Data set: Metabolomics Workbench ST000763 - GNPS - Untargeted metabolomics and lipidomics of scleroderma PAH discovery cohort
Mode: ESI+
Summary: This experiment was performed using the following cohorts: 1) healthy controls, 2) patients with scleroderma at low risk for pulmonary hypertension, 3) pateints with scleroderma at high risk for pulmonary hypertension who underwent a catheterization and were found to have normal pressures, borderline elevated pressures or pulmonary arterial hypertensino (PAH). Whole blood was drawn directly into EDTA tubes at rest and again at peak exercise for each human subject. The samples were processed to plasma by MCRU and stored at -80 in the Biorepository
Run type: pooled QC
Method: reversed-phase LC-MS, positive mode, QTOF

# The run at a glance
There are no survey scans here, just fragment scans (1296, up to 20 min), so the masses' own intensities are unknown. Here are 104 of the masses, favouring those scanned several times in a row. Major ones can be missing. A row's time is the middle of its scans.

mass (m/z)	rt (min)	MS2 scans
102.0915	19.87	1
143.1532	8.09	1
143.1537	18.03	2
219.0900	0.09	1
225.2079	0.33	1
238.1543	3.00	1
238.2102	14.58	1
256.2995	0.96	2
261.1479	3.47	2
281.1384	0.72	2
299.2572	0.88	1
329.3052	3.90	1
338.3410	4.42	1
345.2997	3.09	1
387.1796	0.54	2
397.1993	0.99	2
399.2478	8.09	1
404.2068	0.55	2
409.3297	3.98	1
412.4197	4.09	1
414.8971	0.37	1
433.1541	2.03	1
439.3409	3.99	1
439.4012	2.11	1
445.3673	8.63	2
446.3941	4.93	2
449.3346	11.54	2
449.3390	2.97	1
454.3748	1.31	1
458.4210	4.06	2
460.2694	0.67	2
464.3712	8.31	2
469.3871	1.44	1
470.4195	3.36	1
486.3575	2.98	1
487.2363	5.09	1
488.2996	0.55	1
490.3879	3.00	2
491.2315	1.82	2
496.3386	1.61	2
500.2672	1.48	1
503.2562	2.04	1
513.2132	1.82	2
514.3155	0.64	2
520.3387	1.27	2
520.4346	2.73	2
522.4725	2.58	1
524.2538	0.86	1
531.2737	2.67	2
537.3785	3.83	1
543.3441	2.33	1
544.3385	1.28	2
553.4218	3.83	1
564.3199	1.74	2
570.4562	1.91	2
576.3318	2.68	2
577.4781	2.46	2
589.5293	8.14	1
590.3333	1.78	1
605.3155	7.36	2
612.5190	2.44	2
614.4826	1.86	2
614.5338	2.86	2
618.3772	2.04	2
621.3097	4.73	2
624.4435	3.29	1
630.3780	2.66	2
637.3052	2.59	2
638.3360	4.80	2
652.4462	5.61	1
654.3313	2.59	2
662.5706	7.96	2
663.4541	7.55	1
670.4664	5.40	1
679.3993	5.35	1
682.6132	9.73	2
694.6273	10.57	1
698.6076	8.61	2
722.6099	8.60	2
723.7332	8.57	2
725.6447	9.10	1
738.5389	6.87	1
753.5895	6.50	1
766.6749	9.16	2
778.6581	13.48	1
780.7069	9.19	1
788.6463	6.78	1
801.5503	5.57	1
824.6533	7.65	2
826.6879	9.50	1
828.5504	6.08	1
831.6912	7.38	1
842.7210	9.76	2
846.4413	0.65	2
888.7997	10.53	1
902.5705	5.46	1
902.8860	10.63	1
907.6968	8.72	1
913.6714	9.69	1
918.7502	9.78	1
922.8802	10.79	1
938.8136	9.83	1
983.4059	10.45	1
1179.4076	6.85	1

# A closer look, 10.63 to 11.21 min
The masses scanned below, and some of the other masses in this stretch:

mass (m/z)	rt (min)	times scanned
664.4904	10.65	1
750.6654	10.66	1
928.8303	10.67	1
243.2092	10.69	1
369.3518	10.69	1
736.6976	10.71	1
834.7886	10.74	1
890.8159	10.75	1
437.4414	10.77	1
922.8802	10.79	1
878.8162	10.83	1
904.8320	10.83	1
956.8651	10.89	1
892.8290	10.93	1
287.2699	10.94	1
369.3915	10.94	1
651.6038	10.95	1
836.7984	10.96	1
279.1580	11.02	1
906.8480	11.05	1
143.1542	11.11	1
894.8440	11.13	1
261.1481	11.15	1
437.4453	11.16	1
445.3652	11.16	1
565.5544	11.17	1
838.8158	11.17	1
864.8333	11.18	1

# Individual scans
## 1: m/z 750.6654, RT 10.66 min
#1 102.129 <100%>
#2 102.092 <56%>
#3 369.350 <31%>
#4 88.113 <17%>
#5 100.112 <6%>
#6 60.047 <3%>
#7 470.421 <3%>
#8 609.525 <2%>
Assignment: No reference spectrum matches. Formula: undetermined. Fragments with one fitting formula: 102.129 C6H16N+, 102.092 C5H12NO+, 100.112 C6H14N+, 88.113 C5H14N+.

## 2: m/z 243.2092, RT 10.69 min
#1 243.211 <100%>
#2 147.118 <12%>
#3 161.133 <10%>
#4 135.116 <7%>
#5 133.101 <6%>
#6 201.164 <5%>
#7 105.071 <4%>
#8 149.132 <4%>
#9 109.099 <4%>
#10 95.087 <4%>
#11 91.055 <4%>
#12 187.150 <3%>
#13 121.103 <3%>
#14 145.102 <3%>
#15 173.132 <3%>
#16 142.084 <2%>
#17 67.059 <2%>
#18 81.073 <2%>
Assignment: Best ion formula, uncertain: C18H27+. A better scan would help confirm this.

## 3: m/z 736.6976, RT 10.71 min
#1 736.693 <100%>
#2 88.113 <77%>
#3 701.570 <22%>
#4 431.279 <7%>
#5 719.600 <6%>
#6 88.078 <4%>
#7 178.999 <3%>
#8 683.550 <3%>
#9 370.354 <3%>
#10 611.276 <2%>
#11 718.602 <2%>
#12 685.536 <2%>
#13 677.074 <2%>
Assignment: Best ion formula, uncertain: C50H90NO2+. (p = 0.90) Likely class: Steroids and steroid derivatives. A better scan would help confirm this.

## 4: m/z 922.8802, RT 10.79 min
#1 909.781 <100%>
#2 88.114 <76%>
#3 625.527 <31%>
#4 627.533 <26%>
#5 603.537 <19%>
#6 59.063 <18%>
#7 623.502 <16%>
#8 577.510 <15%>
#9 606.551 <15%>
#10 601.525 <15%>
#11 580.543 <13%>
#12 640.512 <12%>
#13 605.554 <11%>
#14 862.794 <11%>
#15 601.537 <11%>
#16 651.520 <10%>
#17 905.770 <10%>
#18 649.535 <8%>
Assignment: Best ion formula, uncertain: C58H116NO6+. A better scan would help confirm this.

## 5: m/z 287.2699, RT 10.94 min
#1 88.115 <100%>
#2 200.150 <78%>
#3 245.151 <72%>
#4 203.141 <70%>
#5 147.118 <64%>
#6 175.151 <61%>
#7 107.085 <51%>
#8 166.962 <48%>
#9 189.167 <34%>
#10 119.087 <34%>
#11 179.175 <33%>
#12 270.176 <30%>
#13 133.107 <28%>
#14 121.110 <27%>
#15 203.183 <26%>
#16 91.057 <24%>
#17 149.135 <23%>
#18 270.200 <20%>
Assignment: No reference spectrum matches. Formula: undetermined.

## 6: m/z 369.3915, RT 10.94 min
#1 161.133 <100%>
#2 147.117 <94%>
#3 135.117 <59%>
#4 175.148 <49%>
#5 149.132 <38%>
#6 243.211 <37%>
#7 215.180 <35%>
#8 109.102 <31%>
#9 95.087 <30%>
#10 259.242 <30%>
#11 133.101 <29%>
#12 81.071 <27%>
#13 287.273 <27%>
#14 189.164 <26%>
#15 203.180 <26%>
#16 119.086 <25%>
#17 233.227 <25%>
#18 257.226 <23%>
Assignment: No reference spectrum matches. Formula: undetermined. Fragments with one fitting formula: 161.133 C12H17+, 149.132 C11H17+, 147.117 C11H15+, 135.117 C10H15+, 133.101 C10H13+, 119.086 C9H11+, 109.102 C8H13+, 95.087 C7H11+.

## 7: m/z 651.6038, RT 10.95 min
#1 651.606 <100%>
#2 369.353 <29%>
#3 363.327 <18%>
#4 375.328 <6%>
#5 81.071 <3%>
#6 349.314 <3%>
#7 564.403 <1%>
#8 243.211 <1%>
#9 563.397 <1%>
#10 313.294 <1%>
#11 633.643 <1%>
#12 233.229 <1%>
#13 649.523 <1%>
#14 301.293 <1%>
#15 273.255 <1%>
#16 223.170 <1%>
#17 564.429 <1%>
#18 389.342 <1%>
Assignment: Tentatively the lipid CE 18:1 (C45H78O2, [M+H]+). (p = 0.59).
Fragment ions: 81.071 C6H9+; 243.211 C18H27+; 363.327 C24H43O2+; 369.353 C27H45+; 375.328 C25H43O2+; 651.606 C45H79O2+ precursor

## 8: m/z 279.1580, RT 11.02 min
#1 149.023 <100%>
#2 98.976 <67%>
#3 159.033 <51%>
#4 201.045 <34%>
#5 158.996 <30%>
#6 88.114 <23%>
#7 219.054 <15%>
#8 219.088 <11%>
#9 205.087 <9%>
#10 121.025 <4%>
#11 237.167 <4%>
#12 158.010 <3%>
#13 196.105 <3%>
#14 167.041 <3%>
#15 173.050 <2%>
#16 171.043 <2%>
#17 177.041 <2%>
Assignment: Reads as calcium adduct ion (CaC10H27N2O4+). (p = 0.73)

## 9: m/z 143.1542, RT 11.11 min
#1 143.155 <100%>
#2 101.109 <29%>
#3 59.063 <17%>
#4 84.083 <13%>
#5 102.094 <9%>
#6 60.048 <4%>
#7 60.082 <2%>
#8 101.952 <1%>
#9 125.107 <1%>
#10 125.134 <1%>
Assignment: Best ion formula, uncertain: C8H19N2+. A better scan would help confirm this.

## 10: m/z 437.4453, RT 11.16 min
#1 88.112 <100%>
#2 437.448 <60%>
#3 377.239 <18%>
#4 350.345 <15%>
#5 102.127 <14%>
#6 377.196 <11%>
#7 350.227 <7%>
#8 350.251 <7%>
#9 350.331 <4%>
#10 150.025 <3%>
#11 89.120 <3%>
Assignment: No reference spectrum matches. Candidate ion formulas, none certain: C28H57N2O+, score 0.35. Fragments with one fitting formula: 102.127 C6H16N+, 88.112 C5H14N+.

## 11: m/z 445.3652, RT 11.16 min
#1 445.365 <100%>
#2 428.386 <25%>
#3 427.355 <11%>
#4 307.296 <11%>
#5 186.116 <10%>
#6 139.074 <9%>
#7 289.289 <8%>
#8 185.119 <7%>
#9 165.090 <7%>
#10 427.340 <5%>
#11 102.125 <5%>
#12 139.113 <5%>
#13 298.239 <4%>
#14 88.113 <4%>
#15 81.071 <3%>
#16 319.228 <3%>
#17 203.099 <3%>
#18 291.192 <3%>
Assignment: Ion formula C29H49O3+; adduct and structure open. A better scan would help confirm this.

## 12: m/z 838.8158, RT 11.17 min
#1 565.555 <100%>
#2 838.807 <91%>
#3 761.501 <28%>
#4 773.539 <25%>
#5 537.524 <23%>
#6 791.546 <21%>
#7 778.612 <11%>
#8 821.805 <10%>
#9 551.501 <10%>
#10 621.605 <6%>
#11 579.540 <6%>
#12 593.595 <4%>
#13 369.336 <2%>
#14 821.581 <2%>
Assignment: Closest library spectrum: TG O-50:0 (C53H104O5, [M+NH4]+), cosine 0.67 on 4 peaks; too weak to name it. Formula: undetermined.

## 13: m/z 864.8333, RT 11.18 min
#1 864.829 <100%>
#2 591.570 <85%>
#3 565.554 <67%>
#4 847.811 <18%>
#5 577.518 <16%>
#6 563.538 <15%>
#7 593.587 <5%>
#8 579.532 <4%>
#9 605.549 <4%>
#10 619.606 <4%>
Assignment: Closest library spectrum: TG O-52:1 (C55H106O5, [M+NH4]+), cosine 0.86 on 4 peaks; too weak to name it. Formula: undetermined. Mass differences fit NH3 to 847.811.

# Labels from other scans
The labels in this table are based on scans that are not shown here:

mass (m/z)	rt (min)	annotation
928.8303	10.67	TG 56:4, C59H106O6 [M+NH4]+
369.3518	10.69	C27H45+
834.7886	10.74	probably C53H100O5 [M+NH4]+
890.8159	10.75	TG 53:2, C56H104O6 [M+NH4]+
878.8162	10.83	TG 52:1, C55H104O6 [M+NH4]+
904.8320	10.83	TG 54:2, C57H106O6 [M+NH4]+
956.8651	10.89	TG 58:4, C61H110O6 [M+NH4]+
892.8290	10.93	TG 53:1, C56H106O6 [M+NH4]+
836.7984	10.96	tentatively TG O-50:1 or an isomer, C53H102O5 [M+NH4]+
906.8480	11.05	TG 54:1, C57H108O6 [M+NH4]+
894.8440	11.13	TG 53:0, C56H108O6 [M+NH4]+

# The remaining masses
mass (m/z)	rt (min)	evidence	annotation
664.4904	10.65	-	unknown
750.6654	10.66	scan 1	unknown
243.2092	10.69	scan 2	tentatively C18H27+
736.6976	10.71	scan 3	tentatively C50H90NO2+
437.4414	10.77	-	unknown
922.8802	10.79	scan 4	tentatively C58H116NO6+
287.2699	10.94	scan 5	unknown
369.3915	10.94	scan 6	unknown
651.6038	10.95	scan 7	tentatively CE 18:1, C45H78O2 [M+H]+
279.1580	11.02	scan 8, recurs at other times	probably a calcium adduct ion (perhaps background, or a peak's tail)
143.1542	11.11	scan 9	tentatively C8H19N2+
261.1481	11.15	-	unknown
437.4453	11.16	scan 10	unknown
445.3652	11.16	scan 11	probably C29H49O3+
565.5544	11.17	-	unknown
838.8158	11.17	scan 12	unknown
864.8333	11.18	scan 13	unknown